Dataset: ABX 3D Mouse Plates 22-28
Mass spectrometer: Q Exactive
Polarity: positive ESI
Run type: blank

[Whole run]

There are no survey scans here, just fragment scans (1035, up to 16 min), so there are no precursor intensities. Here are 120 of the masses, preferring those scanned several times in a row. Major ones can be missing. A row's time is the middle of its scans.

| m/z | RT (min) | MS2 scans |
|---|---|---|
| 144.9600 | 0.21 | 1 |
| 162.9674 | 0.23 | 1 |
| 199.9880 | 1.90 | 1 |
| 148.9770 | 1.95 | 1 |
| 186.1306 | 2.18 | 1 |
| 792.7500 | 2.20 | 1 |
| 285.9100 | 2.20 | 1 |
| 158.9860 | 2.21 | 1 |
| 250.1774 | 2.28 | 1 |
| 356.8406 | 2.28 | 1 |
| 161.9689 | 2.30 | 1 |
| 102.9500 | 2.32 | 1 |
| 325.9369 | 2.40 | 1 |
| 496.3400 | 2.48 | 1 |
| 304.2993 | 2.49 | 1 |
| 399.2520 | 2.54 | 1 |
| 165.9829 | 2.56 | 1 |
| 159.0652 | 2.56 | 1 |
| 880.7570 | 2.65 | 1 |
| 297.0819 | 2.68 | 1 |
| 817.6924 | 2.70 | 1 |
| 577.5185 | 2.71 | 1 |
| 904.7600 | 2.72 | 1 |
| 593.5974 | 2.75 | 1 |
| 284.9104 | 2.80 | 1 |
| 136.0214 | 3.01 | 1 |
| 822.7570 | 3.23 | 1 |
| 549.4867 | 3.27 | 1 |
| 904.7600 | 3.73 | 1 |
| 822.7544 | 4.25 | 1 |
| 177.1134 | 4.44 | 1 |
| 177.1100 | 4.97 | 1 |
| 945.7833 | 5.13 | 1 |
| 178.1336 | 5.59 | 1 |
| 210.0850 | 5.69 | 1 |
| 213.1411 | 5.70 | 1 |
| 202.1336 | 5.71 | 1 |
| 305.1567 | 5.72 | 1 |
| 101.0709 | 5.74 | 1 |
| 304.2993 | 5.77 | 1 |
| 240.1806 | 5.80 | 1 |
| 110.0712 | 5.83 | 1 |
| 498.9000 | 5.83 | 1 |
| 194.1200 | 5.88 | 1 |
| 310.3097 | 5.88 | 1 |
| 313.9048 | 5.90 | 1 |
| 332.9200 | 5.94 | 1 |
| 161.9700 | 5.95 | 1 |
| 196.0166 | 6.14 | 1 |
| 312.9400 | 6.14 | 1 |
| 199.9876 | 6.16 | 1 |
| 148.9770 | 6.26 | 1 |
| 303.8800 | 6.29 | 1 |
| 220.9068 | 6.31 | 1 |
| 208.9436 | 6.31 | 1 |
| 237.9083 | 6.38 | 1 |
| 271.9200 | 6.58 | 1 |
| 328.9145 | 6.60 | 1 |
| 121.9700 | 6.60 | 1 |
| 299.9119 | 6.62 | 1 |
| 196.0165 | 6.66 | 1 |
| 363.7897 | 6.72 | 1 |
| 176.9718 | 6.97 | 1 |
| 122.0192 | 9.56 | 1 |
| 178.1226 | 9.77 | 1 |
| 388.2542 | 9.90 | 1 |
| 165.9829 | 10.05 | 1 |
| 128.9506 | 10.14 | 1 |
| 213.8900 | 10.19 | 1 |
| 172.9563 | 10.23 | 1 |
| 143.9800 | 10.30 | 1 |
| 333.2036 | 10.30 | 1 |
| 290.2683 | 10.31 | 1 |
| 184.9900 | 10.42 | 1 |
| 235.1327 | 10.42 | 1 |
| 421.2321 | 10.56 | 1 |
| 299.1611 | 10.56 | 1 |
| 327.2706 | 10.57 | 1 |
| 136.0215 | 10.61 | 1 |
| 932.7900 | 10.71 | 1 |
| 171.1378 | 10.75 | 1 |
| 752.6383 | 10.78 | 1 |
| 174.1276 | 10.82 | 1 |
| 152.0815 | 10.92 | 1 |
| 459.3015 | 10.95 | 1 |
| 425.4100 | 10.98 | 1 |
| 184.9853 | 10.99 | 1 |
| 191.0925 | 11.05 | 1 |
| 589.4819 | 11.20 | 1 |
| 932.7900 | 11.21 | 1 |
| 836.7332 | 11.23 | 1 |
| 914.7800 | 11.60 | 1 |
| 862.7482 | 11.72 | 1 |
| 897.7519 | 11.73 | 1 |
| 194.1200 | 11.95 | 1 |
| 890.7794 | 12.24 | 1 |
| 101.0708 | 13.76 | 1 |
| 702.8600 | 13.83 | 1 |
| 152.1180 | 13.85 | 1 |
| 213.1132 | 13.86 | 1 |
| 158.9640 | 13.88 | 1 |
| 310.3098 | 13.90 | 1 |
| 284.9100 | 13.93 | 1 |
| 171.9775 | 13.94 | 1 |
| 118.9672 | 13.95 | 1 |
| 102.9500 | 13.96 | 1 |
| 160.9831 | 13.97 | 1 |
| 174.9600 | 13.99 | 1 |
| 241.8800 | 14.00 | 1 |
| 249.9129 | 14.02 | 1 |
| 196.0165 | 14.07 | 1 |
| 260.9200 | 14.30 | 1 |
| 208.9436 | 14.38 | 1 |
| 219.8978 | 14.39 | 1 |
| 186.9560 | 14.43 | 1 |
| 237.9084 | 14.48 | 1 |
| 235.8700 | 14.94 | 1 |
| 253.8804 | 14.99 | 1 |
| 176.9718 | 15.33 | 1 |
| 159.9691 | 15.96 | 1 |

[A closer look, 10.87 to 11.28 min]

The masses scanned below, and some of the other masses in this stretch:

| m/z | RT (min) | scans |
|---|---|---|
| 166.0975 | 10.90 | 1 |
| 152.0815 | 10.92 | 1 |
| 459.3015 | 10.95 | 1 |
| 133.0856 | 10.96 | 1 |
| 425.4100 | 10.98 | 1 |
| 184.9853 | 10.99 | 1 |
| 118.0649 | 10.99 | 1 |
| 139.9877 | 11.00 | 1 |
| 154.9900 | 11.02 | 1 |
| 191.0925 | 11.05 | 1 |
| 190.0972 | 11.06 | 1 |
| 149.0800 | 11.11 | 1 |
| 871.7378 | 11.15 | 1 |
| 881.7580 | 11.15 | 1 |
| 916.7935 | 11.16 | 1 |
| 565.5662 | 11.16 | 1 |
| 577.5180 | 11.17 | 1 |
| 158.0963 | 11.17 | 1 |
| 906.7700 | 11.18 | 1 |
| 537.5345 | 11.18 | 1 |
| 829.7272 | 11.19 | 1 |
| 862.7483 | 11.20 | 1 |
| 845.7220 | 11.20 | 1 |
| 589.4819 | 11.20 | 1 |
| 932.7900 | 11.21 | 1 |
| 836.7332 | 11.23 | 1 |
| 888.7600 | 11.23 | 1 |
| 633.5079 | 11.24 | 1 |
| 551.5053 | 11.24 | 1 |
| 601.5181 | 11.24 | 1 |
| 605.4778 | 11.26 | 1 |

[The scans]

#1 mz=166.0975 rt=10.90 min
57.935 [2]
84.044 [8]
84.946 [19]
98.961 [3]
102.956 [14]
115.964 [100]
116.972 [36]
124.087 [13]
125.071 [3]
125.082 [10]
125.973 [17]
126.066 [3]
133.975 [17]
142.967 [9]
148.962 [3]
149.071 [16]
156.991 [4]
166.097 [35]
Ion formula probably C8H12N3O+. A better scan would help confirm this. Some main peaks are unassigned, so the spectrum may be mixed.

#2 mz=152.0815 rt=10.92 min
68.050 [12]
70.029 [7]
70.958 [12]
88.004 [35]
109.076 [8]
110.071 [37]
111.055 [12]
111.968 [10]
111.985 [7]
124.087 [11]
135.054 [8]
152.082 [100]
Ion formula probably C7H10N3O+. A better scan would help confirm this.
Peak assignments: m/z 68.050 C4H6N+ (loss of C3H4N2O) | m/z 70.029 C3H4NO+ (loss of C4H6N2) | m/z 109.076 C6H9N2+ (loss of HNCO) | m/z 110.071 C5H8N3+ (loss of C2H2O) | m/z 111.055 C5H7N2O+ (loss of C2H3N) | m/z 124.087 C6H10N3+ (loss of CO) | m/z 135.054 C7H7N2O+ (loss of NH3) | m/z 152.082 C7H10N3O+ (precursor)

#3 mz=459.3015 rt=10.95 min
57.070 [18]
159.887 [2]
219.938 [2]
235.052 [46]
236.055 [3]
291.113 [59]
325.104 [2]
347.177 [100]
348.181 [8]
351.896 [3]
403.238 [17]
Likely formula C28H43O3P ([M+H]+, ion C28H44O3P+). Likely class: Benzene and substituted derivatives.
Structure candidates for C28H43O3P [M+H]+, most likely first: bis(2,4-ditert-butylphenyl) hydrogen phosphite, CC(C)(C)c1ccc(OP(O)Oc2ccc(C(C)(C)C)cc2C(C)(C)C)c(C(C)(C)C)c1, p=0.38 | bis(3,5-ditert-butylphenyl) hydrogen phosphite, CC(C)(C)c1cc(OP(O)Oc2cc(C(C)(C)C)cc(C(C)(C)C)c2)cc(C(C)(C)C)c1, p=0.03 | bis(3,4-ditert-butylphenyl) hydrogen phosphite, CC(C)(C)c1ccc(OP(O)Oc2ccc(C(C)(C)C)c(C(C)(C)C)c2)cc1C(C)(C)C, p=0.03 | none of these, p=0.56
Peak assignments: m/z 57.070 C4H9+ | m/z 235.052 C12H12O3P+ | m/z 291.113 C16H20O3P+ | m/z 347.177 C20H28O3P+ | m/z 403.238 C24H36O3P+ (loss of C4H8)

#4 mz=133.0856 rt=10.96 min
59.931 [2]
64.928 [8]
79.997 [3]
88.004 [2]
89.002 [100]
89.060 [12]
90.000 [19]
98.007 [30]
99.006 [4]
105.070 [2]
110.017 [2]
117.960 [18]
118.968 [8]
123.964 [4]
Composition C6H13O3+; not identified further. Possibly formed in the source. Some main peaks are unassigned, so the spectrum may be mixed.

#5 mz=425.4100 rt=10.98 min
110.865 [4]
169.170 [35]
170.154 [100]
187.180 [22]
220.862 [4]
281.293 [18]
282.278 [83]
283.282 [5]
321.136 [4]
Likely formula C26H52N2O2 ([M+H]+, ion C26H53N2O2+).
Structure candidates for C26H52N2O2 [M+H]+, most likely first: CCCCCCCCCCCCCCCC(=O)NCCNC(=O)CCCCCCC (in silico), p=0.20 | none of these, p=0.80
Peak assignments: m/z 169.170 C10H21N2+ | m/z 170.154 C10H20NO+ | m/z 187.180 C10H23N2O+ | m/z 282.278 C18H36NO+

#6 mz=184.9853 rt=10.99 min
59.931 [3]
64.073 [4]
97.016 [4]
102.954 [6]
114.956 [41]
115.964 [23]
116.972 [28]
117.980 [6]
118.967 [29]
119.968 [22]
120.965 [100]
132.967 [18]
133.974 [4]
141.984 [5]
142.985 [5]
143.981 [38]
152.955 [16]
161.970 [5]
Likely inorganic or metal-containing ion.

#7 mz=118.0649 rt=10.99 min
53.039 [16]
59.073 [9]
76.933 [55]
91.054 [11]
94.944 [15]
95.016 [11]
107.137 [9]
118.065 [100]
Composition C8H8N+; not identified further.

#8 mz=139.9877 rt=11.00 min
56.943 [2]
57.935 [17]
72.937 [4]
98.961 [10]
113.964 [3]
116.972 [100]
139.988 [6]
Likely inorganic or metal-containing ion.

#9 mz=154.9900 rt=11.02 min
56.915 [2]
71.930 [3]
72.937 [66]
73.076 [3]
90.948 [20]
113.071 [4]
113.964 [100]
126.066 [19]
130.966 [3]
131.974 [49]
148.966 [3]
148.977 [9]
Likely inorganic or metal-containing ion.

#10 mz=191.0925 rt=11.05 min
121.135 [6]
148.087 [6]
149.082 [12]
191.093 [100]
Likely formula C9H10N4O ([M+H]+, ion C9H11N4O+).
Peak assignments: m/z 148.087 C8H10N3+ (loss of HNCO) | m/z 149.082 C7H9N4+ (loss of C2H2O) | m/z 191.093 C9H11N4O+ (precursor)

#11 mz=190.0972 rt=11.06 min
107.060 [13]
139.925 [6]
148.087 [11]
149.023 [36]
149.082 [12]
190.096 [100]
Ion formula probably C10H12N3O+.

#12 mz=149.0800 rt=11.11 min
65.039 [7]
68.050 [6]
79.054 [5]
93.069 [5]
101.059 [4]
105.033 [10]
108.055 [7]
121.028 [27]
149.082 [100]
Fragments with one fitting formula: 108.055 C5H6N3+, 68.050 C4H6N+. No confident formula. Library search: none.

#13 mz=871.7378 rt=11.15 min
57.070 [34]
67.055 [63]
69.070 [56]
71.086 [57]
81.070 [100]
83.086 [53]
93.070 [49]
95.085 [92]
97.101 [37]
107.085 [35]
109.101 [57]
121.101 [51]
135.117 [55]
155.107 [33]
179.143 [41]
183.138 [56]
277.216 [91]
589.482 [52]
Ion formula probably C55H99O7+. Another ion of the same compound would help confirm this.
Peak assignments: m/z 57.070 C4H9+ | m/z 67.055 C5H7+ | m/z 69.070 C5H9+ | m/z 71.086 C5H11+ | m/z 81.070 C6H9+ | m/z 83.086 C6H11+ | m/z 93.070 C7H9+ | m/z 95.085 C7H11+ | m/z 97.101 C7H13+ | m/z 107.085 C8H11+ | m/z 109.101 C8H13+ | m/z 121.101 C9H13+ | m/z 135.117 C10H15+ | m/z 155.107 C9H15O2+ | m/z 179.143 C12H19O+ | m/z 183.138 C11H19O2+ | m/z 277.216 C18H29O2+ | m/z 589.482 C37H65O5+

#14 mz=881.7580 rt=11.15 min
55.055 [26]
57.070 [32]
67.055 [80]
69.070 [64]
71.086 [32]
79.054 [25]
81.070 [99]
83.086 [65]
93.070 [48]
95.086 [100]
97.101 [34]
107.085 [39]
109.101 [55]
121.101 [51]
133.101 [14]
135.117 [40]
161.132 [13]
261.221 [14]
Likely formula C55H102O6 ([M+Na]+, ion C55H102NaO6+). Likely class: Glycerolipids.
Peak assignments: m/z 55.055 C4H7+ | m/z 57.070 C4H9+ | m/z 67.055 C5H7+ | m/z 69.070 C5H9+ | m/z 71.086 C5H11+ | m/z 79.054 C6H7+ | m/z 81.070 C6H9+ | m/z 83.086 C6H11+ | m/z 93.070 C7H9+ | m/z 95.086 C7H11+ | m/z 97.101 C7H13+ | m/z 107.085 C8H11+ | m/z 109.101 C8H13+ | m/z 121.101 C9H13+ | m/z 133.101 C10H13+ | m/z 135.117 C10H15+ | m/z 161.132 C12H17+ | m/z 261.221 C18H29O+

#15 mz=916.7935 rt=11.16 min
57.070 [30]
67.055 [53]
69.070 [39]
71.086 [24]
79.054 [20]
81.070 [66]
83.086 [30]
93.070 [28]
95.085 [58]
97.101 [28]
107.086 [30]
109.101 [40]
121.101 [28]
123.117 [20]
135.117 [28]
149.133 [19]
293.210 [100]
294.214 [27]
Ion formula probably C57H106NO7+.
Peak assignments: m/z 57.070 C4H9+ | m/z 67.055 C5H7+ | m/z 69.070 C5H9+ | m/z 71.086 C5H11+ | m/z 79.054 C6H7+ | m/z 81.070 C6H9+ | m/z 83.086 C6H11+ | m/z 93.070 C7H9+ | m/z 95.085 C7H11+ | m/z 97.101 C7H13+ | m/z 107.086 C8H11+ | m/z 109.101 C8H13+ | m/z 121.101 C9H13+ | m/z 123.117 C9H15+ | m/z 135.117 C10H15+ | m/z 149.133 C11H17+ | m/z 293.210 C18H29O3+

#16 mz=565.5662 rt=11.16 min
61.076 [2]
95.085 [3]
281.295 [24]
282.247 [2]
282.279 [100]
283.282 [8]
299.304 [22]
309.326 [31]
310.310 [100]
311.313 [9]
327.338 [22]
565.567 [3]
[M+H]+ of C36H72N2O2; a weak lead is N-[2-(hexadecanoylamino)ethyl]octadecanamide, CCCCCCCCCCCCCCCCCC(=O)NCCNC(=O)CCCCCCCCCCCCCCC or something close to it. Likely class: Fatty Acyls.
Structure candidates for C36H72N2O2 [M+H]+, most likely first: N-[2-(hexadecanoylamino)ethyl]octadecanamide, CCCCCCCCCCCCCCCCCC(=O)NCCNC(=O)CCCCCCCCCCCCCCC, p=0.44 | none of these, p=0.56
Peak assignments: m/z 281.295 C18H37N2+ | m/z 282.279 C18H36NO+ | m/z 299.304 C18H39N2O+ | m/z 309.326 C20H41N2+ | m/z 310.310 C20H40NO+ | m/z 327.338 C20H43N2O+ | m/z 565.567 C36H73N2O2+ (precursor)

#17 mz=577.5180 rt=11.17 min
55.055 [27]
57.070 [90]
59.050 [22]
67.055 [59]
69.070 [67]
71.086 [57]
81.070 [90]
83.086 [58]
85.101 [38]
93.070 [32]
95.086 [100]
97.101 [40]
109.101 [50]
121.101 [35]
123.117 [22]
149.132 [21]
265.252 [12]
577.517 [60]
Composition C37H69O4+; not identified further. Likely class: Glycerolipids.
Peak assignments: m/z 55.055 C4H7+ | m/z 57.070 C4H9+ | m/z 59.050 C3H7O+ | m/z 67.055 C5H7+ | m/z 69.070 C5H9+ | m/z 71.086 C5H11+ | m/z 81.070 C6H9+ | m/z 83.086 C6H11+ | m/z 85.101 C6H13+ | m/z 93.070 C7H9+ | m/z 95.086 C7H11+ | m/z 97.101 C7H13+ | m/z 109.101 C8H13+ | m/z 121.101 C9H13+ | m/z 123.117 C9H15+ | m/z 149.132 C11H17+ | m/z 265.252 C18H33O+ | m/z 577.517 C37H69O4+ (precursor)

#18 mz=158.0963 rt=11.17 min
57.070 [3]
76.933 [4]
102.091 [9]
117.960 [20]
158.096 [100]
Likely inorganic or metal-containing ion. A better scan would help confirm this.

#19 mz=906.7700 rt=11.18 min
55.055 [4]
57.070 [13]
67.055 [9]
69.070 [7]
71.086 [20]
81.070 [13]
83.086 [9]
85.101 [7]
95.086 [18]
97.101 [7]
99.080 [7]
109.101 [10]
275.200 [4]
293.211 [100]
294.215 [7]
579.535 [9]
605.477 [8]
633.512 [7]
Ion formula probably C55H104NO8+.
Peak assignments: m/z 55.055 C4H7+ | m/z 57.070 C4H9+ | m/z 67.055 C5H7+ | m/z 69.070 C5H9+ | m/z 71.086 C5H11+ | m/z 81.070 C6H9+ | m/z 83.086 C6H11+ | m/z 85.101 C6H13+ | m/z 95.086 C7H11+ | m/z 97.101 C7H13+ | m/z 99.080 C6H11O+ | m/z 109.101 C8H13+ | m/z 275.200 C18H27O2+ | m/z 293.211 C18H29O3+ | m/z 579.535 C37H71O4+ | m/z 605.477 C37H65O6+ | m/z 633.512 C39H69O6+

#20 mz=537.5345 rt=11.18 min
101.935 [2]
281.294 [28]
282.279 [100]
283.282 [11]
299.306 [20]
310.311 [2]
[M+H]+ of C34H68N2O2; a weak lead is N-[2-(hexadecanoylamino)ethyl]hexadecanamide, CCCCCCCCCCCCCCCC(=O)NCCNC(=O)CCCCCCCCCCCCCCC or something close to it. Likely class: Fatty Acyls.
Structure candidates for C34H68N2O2 [M+H]+, most likely first: N-[2-(hexadecanoylamino)ethyl]hexadecanamide, CCCCCCCCCCCCCCCC(=O)NCCNC(=O)CCCCCCCCCCCCCCC, p=0.42 | none of these, p=0.58
Peak assignments: m/z 281.294 C18H37N2+ | m/z 282.279 C18H36NO+ | m/z 299.306 C18H39N2O+

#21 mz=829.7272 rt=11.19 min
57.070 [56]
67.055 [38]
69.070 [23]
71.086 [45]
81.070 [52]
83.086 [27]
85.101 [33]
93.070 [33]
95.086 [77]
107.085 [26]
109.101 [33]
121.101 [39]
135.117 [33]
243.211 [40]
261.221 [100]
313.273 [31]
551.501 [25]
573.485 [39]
Likely formula C53H96O6 ([M+H]+, ion C53H97O6+). Likely class: Glycerolipids.
Peak assignments: m/z 57.070 C4H9+ | m/z 67.055 C5H7+ | m/z 69.070 C5H9+ | m/z 71.086 C5H11+ | m/z 81.070 C6H9+ | m/z 83.086 C6H11+ | m/z 85.101 C6H13+ | m/z 93.070 C7H9+ | m/z 95.086 C7H11+ | m/z 107.085 C8H11+ | m/z 109.101 C8H13+ | m/z 121.101 C9H13+ | m/z 135.117 C10H15+ | m/z 243.211 C18H27+ | m/z 261.221 C18H29O+ | m/z 313.273 C19H37O3+ | m/z 551.501 C35H67O4+ | m/z 573.485 C37H65O4+

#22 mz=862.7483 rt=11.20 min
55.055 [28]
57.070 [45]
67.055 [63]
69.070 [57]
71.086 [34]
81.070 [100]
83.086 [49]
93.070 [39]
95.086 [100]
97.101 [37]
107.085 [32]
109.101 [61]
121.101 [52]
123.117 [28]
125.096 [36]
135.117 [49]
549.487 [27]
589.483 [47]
Likely formula C53H96O7 ([M+NH4]+, ion C53H100NO7+). Likely class: Glycerolipids.
Peak assignments: m/z 55.055 C4H7+ | m/z 57.070 C4H9+ | m/z 67.055 C5H7+ | m/z 69.070 C5H9+ | m/z 71.086 C5H11+ | m/z 81.070 C6H9+ | m/z 83.086 C6H11+ | m/z 93.070 C7H9+ | m/z 95.086 C7H11+ | m/z 97.101 C7H13+ | m/z 107.085 C8H11+ | m/z 109.101 C8H13+ | m/z 121.101 C9H13+ | m/z 123.117 C9H15+ | m/z 125.096 C8H13O+ | m/z 135.117 C10H15+ | m/z 549.487 C35H65O4+ | m/z 589.483 C37H65O5+

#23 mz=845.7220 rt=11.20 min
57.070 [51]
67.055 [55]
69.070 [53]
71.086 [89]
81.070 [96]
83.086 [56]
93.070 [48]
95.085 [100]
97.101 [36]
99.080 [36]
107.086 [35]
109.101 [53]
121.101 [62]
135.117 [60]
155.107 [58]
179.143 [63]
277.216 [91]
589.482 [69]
Ion formula probably C53H97O7+.
Peak assignments: m/z 57.070 C4H9+ | m/z 67.055 C5H7+ | m/z 69.070 C5H9+ | m/z 71.086 C5H11+ | m/z 81.070 C6H9+ | m/z 83.086 C6H11+ | m/z 93.070 C7H9+ | m/z 95.085 C7H11+ | m/z 97.101 C7H13+ | m/z 99.080 C6H11O+ | m/z 107.086 C8H11+ | m/z 109.101 C8H13+ | m/z 121.101 C9H13+ | m/z 135.117 C10H15+ | m/z 155.107 C9H15O2+ | m/z 179.143 C12H19O+ | m/z 277.216 C18H29O2+ | m/z 589.482 C37H65O5+

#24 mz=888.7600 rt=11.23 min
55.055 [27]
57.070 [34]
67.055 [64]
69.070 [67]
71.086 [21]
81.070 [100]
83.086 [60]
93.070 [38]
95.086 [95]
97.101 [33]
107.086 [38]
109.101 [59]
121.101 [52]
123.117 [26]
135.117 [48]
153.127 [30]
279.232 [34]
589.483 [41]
Ion formula probably C55H102NO7+. Another ion of the same compound would help confirm this.
Peak assignments: m/z 55.055 C4H7+ | m/z 57.070 C4H9+ | m/z 67.055 C5H7+ | m/z 69.070 C5H9+ | m/z 71.086 C5H11+ | m/z 81.070 C6H9+ | m/z 83.086 C6H11+ | m/z 93.070 C7H9+ | m/z 95.086 C7H11+ | m/z 97.101 C7H13+ | m/z 107.086 C8H11+ | m/z 109.101 C8H13+ | m/z 121.101 C9H13+ | m/z 123.117 C9H15+ | m/z 135.117 C10H15+ | m/z 153.127 C10H17O+ | m/z 279.232 C18H31O2+ | m/z 589.483 C37H65O5+

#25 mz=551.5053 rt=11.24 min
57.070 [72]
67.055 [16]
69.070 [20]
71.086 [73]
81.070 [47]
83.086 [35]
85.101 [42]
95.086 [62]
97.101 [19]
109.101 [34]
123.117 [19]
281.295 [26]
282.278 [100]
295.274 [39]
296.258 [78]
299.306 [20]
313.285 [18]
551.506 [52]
Composition C35H67O4+; not identified further. Likely class: Glycerolipids.
Peak assignments: m/z 57.070 C4H9+ | m/z 67.055 C5H7+ | m/z 69.070 C5H9+ | m/z 71.086 C5H11+ | m/z 81.070 C6H9+ | m/z 83.086 C6H11+ | m/z 85.101 C6H13+ | m/z 95.086 C7H11+ | m/z 97.101 C7H13+ | m/z 109.101 C8H13+ | m/z 123.117 C9H15+ | m/z 551.506 C35H67O4+ (precursor)

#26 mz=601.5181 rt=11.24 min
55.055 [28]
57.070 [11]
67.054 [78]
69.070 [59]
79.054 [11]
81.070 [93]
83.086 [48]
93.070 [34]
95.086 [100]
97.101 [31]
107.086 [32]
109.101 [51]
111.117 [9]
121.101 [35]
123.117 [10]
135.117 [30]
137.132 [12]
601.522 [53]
Composition C39H69O4+; not identified further. Likely class: Glycerolipids.
Peak assignments: m/z 55.055 C4H7+ | m/z 57.070 C4H9+ | m/z 67.054 C5H7+ | m/z 69.070 C5H9+ | m/z 79.054 C6H7+ | m/z 81.070 C6H9+ | m/z 83.086 C6H11+ | m/z 93.070 C7H9+ | m/z 95.086 C7H11+ | m/z 97.101 C7H13+ | m/z 107.086 C8H11+ | m/z 109.101 C8H13+ | m/z 111.117 C8H15+ | m/z 121.101 C9H13+ | m/z 123.117 C9H15+ | m/z 135.117 C10H15+ | m/z 137.132 C10H17+ | m/z 601.522 C39H69O4+ (precursor)

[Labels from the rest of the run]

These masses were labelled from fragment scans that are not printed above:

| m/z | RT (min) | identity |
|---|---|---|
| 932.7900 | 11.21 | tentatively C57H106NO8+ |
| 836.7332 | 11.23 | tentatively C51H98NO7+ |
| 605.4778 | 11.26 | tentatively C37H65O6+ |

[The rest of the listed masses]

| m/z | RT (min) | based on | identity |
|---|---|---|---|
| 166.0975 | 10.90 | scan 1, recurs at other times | tentatively C8H12N3O+ (the spectrum may be mixed) (perhaps background, or a peak's tail) |
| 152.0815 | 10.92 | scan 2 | tentatively C7H10N3O+ |
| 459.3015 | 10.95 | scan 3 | probably C28H43O3P [M+H]+ |
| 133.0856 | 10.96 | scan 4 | probably C6H13O3+ (the spectrum may be mixed) |
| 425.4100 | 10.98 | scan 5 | probably C26H52N2O2 [M+H]+ |
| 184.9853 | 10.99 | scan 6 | probably an inorganic or metal-containing ion |
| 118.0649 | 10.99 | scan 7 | probably C8H8N+ |
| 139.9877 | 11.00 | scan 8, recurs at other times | probably an inorganic or metal-containing ion (perhaps background, or a peak's tail) |
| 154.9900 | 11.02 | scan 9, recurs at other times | probably an inorganic or metal-containing ion (perhaps background, or a peak's tail) |
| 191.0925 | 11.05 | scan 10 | probably C9H10N4O [M+H]+ |
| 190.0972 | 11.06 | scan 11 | tentatively C10H12N3O+ |
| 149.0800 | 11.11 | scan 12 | unknown |
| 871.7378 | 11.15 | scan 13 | tentatively C55H99O7+ |
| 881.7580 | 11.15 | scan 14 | probably C55H102O6 [M+Na]+ |
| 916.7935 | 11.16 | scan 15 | tentatively C57H106NO7+ |
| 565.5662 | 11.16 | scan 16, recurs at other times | tentatively N-[2-(hexadecanoylamino)ethyl]octadecanamide or an isomer, C36H72N2O2 [M+H]+, usually a lab contaminant (perhaps background, or a peak's tail) |
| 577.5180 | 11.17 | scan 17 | C37H69O4+ |
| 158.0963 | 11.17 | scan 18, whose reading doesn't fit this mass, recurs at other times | unknown (perhaps background, or a peak's tail) |
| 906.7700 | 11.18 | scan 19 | tentatively C55H104NO8+ |
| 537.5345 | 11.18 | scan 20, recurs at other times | tentatively N-[2-(hexadecanoylamino)ethyl]hexadecanamide or an isomer, C34H68N2O2 [M+H]+, usually a lab contaminant (perhaps background, or a peak's tail) |
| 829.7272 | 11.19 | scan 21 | probably C53H96O6 [M+H]+ |
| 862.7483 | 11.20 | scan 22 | probably C53H96O7 [M+NH4]+ |
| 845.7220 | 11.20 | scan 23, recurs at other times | tentatively C53H97O7+ (perhaps background, or a peak's tail) |
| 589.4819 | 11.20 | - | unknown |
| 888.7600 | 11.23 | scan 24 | tentatively C55H102NO7+ |
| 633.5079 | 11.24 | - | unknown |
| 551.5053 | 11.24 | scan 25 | C35H67O4+ |
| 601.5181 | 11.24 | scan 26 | C39H69O4+ |